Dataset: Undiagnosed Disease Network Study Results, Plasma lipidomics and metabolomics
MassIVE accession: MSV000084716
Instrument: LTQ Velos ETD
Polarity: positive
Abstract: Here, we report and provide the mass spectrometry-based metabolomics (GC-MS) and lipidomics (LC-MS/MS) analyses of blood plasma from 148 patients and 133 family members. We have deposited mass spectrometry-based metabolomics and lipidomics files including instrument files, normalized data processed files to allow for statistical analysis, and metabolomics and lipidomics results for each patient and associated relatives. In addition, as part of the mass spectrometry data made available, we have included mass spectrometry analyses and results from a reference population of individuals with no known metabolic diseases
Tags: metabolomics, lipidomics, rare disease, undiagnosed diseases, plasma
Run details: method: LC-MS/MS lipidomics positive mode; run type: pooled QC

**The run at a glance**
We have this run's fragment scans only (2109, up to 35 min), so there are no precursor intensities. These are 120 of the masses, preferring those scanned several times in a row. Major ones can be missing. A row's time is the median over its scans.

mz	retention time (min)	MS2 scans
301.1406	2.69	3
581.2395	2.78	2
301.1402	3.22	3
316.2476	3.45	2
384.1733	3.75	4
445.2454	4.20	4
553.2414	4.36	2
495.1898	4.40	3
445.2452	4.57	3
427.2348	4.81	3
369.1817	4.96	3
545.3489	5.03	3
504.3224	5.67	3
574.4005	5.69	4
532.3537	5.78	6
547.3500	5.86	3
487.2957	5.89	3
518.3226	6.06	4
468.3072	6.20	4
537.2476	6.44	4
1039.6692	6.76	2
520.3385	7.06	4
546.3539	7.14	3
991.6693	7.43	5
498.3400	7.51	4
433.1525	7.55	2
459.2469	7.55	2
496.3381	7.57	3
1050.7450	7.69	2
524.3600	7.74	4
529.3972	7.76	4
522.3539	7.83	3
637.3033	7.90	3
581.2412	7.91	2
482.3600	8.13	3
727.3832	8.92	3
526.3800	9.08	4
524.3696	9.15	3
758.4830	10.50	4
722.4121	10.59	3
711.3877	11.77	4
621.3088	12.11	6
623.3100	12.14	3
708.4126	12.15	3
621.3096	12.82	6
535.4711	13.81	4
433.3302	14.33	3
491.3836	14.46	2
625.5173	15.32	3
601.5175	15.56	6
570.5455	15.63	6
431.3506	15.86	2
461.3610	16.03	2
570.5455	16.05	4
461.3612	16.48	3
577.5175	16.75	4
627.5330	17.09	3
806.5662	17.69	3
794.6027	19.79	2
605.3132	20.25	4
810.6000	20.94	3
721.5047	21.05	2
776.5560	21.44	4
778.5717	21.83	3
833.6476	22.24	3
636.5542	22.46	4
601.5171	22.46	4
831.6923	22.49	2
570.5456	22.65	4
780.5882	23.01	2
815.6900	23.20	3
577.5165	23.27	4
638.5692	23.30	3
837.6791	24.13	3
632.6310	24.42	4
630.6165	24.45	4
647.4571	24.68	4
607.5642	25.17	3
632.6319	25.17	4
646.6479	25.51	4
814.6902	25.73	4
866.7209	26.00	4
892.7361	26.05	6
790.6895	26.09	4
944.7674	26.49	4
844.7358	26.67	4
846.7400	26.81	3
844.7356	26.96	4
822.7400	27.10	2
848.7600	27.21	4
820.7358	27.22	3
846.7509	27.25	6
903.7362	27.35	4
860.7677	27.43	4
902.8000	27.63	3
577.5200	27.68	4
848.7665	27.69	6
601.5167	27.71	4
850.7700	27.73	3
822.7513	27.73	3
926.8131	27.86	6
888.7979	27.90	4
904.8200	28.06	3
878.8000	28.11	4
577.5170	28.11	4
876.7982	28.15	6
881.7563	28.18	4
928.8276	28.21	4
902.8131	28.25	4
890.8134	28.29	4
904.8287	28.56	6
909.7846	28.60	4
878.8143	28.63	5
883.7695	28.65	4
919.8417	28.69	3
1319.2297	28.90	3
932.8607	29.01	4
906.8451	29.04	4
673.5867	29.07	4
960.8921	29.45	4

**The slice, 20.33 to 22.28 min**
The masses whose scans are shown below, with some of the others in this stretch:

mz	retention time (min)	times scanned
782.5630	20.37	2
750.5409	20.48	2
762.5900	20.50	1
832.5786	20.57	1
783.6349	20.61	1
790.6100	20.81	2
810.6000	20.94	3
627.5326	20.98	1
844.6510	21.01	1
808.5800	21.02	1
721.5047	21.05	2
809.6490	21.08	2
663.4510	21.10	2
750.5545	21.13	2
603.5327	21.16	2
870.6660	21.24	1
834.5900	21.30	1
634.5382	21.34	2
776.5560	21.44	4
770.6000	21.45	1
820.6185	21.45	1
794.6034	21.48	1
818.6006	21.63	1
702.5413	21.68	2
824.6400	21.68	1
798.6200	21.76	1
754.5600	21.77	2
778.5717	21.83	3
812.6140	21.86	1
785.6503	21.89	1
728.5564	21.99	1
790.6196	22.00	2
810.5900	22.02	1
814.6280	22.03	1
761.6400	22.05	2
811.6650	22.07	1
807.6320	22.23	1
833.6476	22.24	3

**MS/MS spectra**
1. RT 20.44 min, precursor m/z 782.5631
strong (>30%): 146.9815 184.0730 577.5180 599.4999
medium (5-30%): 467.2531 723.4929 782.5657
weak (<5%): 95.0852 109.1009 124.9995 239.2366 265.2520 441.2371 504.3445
[M+Na]+ of PC 34:1, C42H82NO8P.
Assigned peaks: 146.9815: C2H5NaO4P+; 467.2531: C23H41NaO6P+; 723.4929: C39H73NaO8P+ (loss of C3H9N); 782.5657: C42H82NNaO8P+ (precursor)

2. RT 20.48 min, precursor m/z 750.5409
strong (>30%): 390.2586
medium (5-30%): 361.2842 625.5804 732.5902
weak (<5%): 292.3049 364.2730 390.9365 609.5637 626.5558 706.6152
Best ion formula, uncertain: C43H77NO7P+.

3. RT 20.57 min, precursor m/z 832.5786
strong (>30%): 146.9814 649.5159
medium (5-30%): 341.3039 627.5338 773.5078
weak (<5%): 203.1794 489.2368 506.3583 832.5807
Tentatively the lipid PC 38:4 (C46H84NO8P, [M+Na]+).
Assigned peaks: 146.9814: C2H5NaO4P+; 341.3039: C21H41O3+; 489.2368: C25H39NaO6P+; 773.5078: C43H75NaO8P+ (loss of C3H9N); 832.5807: C46H84NNaO8P+ (precursor)

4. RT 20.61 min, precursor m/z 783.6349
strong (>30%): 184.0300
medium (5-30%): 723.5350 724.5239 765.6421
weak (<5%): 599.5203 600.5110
Probably SM 40:3;O2, C45H87N2O6P, as [M+H]+. A better scan would help confirm this.

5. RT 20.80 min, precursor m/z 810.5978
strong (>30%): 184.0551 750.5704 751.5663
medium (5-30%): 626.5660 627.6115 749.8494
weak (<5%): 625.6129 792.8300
Best ion formula, uncertain: C46H85NO8P+. A better scan would help confirm this. Much of the strong signal is not assigned to this ion.

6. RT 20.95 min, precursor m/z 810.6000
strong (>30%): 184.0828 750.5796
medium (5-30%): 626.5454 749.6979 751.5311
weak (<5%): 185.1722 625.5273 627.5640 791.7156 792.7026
C46H85NO8P+; most likely C46H84NO8P as [M+H]+. No structure assigned. A better scan would help confirm this.
Assigned peaks: 750.5796: C44H81NO6P+ (loss of C2H4O2)

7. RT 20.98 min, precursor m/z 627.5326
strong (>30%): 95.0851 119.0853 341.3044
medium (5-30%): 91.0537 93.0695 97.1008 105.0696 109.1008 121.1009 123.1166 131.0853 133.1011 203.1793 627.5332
C41H71O4+; most likely C41H72O5 as [M+H-H2O]+. No structure assigned. Class: Glycerolipids.
Assigned peaks: 91.0537: C7H7+; 93.0695: C7H9+; 95.0851: C7H11+; 97.1008: C7H13+; 105.0696: C8H9+; 109.1008: C8H13+; 119.0853: C9H11+; 121.1009: C9H13+; 123.1166: C9H15+; 131.0853: C10H11+; 133.1011: C10H13+; 203.1793: C15H23+; 341.3044: C21H41O3+; 627.5332: C41H71O4+ (precursor)

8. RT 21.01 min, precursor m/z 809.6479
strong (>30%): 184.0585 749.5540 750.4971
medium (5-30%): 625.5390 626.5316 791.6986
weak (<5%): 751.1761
Best ion formula, uncertain: C47H90N2O6P+. A better scan would help confirm this. Much of the strong signal is not assigned to this ion.

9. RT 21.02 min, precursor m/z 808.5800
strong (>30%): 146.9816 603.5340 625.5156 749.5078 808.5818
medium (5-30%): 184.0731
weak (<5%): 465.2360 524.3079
Best ion formula, uncertain: C44H84NNaO8P+. Class: Glycerophospholipids.
Assigned peaks: 146.9816: C2H5NaO4P+; 603.5340: C39H71O4+; 749.5078: C41H75NaO8P+ (loss of C3H9N); 808.5818: C44H84NNaO8P+ (precursor)

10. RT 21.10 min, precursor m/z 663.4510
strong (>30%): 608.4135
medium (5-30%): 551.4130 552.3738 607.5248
[M+H]+ of C42H63O4P, probably Tris(2,4-di-tert-butylphenyl)phosphate, CC(C)(C)c1ccc(OP(=O)(Oc2ccc(C(C)(C)C)cc2C(C)(C)C)Oc2ccc(C(C)(C)C)cc2C(C)(C)C)c(C(C)(C)C)c1. Class: Organic phosphoric acids and derivatives. A better scan would help confirm this.
Assigned peaks: 552.3738: C35H53O3P+•
Possible structures for C42H63O4P [M+H]+ (probability): Tris(2,4-di-tert-butylphenyl)phosphate, CC(C)(C)c1ccc(OP(=O)(Oc2ccc(C(C)(C)C)cc2C(C)(C)C)Oc2ccc(C(C)(C)C)cc2C(C)(C)C)c(C(C)(C)C)c1 0.78; something else 0.22

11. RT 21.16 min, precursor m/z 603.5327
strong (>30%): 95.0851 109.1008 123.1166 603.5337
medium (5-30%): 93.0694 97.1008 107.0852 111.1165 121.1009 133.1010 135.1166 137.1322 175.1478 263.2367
The ion is C39H71O4+. Class: Glycerolipids.
Assigned peaks: 93.0694: C7H9+; 95.0851: C7H11+; 97.1008: C7H13+; 107.0852: C8H11+; 109.1008: C8H13+; 111.1165: C8H15+; 121.1009: C9H13+; 123.1166: C9H15+; 133.1010: C10H13+; 135.1166: C10H15+; 137.1322: C10H17+; 175.1478: C13H19+; 263.2367: C18H31O+; 603.5337: C39H71O4+ (precursor)

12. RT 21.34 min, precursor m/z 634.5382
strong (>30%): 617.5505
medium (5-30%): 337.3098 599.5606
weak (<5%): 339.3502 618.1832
Best ion formula, uncertain: C39H72NO5+. Much of the strong signal is not assigned to this ion.

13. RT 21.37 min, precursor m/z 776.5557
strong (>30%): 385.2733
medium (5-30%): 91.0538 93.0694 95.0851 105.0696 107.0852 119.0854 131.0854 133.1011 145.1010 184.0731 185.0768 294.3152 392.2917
The ion is C45H79NO7P+.
Assigned peaks: 91.0538: C7H7+; 93.0694: C7H9+; 95.0851: C7H11+; 105.0696: C8H9+; 107.0852: C8H11+; 119.0854: C9H11+; 131.0854: C10H11+; 133.1011: C10H13+; 145.1010: C11H13+; 184.0731: C5H15NO4P+; 294.3152: C20H40N+; 385.2733: C25H37O3+; 392.2917: C20H43NO4P+

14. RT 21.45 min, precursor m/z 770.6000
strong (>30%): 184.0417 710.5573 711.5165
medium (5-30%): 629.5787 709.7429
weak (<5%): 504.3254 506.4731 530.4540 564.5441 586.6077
Best ion formula, uncertain: C44H85NO7P+. A better scan would help confirm this.

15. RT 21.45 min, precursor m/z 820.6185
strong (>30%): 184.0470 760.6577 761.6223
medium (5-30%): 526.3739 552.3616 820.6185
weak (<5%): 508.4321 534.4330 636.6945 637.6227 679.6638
Best ion formula, uncertain: C48H87NO7P+. Much of the strong signal is not assigned to this ion.

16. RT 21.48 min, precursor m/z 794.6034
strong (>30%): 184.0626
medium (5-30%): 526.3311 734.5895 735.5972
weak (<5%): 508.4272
Best ion formula, uncertain: C46H85NO7P+. A better scan would help confirm this. Much of the strong signal is not assigned to this ion.

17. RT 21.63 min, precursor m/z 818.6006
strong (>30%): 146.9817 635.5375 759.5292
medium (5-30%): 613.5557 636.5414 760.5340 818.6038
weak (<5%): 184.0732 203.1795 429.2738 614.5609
C46H86NNaO7P+; most likely C46H86NO7P as [M+Na]+. No structure assigned. Class: Glycerophospholipids.
Assigned peaks: 146.9817: C2H5NaO4P+; 613.5557: C41H73O3+; 759.5292: C43H77NaO7P+ (loss of C3H9N); 818.6038: C46H86NNaO7P+ (precursor)

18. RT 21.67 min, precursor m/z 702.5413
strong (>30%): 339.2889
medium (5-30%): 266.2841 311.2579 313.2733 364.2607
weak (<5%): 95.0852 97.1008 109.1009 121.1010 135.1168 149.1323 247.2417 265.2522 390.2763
C39H77NO7P+; most likely C39H76NO7P as [M+H]+. No structure assigned. Class: Glycerophospholipids.
Assigned peaks: 266.2841: C18H36N+; 311.2579: C19H35O3+; 313.2733: C19H37O3+; 339.2889: C21H39O3+; 364.2607: C18H39NO4P+

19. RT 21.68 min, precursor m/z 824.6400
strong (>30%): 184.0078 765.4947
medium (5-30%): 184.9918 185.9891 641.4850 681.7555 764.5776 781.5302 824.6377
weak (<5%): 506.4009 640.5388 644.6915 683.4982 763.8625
Best ion formula, uncertain: C48H89NO7P+. The selected precursor is its M+2 isotope peak.

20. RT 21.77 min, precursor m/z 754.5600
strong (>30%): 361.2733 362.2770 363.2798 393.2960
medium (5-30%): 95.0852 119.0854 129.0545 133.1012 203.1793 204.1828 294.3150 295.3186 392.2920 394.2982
Small ions: 133.1012 C10H13+, 129.0545 C6H9O3+, 119.0854 C9H11+, 95.0852 C7H11+.

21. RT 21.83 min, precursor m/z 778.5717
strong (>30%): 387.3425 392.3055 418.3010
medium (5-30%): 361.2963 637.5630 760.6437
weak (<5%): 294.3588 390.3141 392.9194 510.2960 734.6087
The ion is C45H81NO7P+. Class: Glycerophospholipids. A better scan would help confirm this.

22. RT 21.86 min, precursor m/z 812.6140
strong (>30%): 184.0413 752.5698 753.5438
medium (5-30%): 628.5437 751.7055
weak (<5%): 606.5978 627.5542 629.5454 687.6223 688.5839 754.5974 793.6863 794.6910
C46H87NO8P+; most likely C46H86NO8P as [M+H]+. No structure assigned. Class: Glycerophospholipids. A better scan would help confirm this.
Assigned peaks: 752.5698: C44H81O7P+•; 753.5438: C43H78O8P+ (loss of C3H9N)

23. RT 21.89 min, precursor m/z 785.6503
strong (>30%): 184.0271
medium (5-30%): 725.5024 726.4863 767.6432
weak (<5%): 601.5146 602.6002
Best ion formula, uncertain: C45H90N2O6P+.

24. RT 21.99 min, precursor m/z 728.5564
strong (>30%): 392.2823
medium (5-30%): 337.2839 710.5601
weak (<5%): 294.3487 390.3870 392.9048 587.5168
The ion is C41H79NO7P+. Class: Glycerophospholipids. A better scan would help confirm this.

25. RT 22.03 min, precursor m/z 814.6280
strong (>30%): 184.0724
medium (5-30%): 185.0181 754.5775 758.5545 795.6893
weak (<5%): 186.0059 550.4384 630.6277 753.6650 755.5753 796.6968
PC 38:2, C46H88NO8P, [M+H]+; phosphatidylcholine by its class-specific fragments.
Assigned peaks: 184.0724: C5H15NO4P+

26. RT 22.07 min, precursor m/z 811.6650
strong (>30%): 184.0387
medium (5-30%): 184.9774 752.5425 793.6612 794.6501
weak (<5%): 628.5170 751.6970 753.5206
Best ion formula, uncertain: C45H93N2NaO6P+. A better scan would help confirm this.

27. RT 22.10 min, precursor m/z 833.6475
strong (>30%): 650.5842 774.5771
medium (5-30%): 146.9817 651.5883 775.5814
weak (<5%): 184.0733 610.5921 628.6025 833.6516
C47H91N2NaO6P+; most likely C47H91N2O6P as [M+Na]+. No structure assigned.
Assigned peaks: 146.9817: C2H5NaO4P+; 774.5771: C44H82NNaO6P+ (loss of C3H9N); 833.6516: C47H91N2NaO6P+ (precursor)

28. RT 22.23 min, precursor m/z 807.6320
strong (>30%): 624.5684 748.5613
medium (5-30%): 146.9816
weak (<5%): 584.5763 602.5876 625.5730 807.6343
Tentatively the lipid SM 40:2;O2 (C45H89N2O6P, [M+Na]+).
Assigned peaks: 146.9816: C2H5NaO4P+; 748.5613: C42H80NNaO6P+ (loss of C3H9N); 807.6343: C45H89N2NaO6P+ (precursor)

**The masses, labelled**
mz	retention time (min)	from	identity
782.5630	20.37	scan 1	PC 34:1, C42H82NO8P [M+Na]+
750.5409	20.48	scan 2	tentatively C43H77NO7P+
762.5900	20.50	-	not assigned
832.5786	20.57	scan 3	tentatively PC 38:4, C46H84NO8P [M+Na]+
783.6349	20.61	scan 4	likely SM 40:3;O2, C45H87N2O6P [M+H]+
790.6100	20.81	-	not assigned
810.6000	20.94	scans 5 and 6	probably C46H84NO8P [M+H]+
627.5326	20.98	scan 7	probably C41H72O5 [M+H-H2O]+
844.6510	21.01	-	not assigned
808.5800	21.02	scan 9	tentatively C44H84NNaO8P+
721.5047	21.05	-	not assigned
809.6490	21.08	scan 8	tentatively C47H90N2O6P+ (the spectrum may be mixed)
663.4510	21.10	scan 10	likely Tris(2,4-di-tert-butylphenyl)phosphate, C42H63O4P [M+H]+, usually a lab contaminant
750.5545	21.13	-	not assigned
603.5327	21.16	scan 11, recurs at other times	C39H71O4+ (perhaps background, or a peak's tail)
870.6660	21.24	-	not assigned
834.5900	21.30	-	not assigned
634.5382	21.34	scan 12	tentatively C39H72NO5+ (the spectrum may be mixed)
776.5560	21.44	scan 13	C45H79NO7P+
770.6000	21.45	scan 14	tentatively C44H85NO7P+
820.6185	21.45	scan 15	tentatively C48H87NO7P+ (the spectrum may be mixed)
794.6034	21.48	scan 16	tentatively C46H85NO7P+ (the spectrum may be mixed)
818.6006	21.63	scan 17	probably C46H86NO7P [M+Na]+
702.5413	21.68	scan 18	probably C39H76NO7P [M+H]+
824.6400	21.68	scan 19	perhaps an isotope peak of C48H89NO7P+
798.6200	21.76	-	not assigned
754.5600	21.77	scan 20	not assigned
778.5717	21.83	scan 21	probably C45H81NO7P+
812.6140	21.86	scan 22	probably C46H86NO8P [M+H]+
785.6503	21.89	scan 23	tentatively C45H90N2O6P+
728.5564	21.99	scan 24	probably C41H79NO7P+
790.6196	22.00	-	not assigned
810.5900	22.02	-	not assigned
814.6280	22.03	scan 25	PC 38:2, C46H88NO8P [M+H]+
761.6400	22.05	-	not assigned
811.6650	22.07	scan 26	tentatively C45H93N2NaO6P+
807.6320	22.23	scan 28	tentatively SM 40:2;O2, C45H89N2O6P [M+Na]+
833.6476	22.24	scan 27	probably C47H91N2O6P [M+Na]+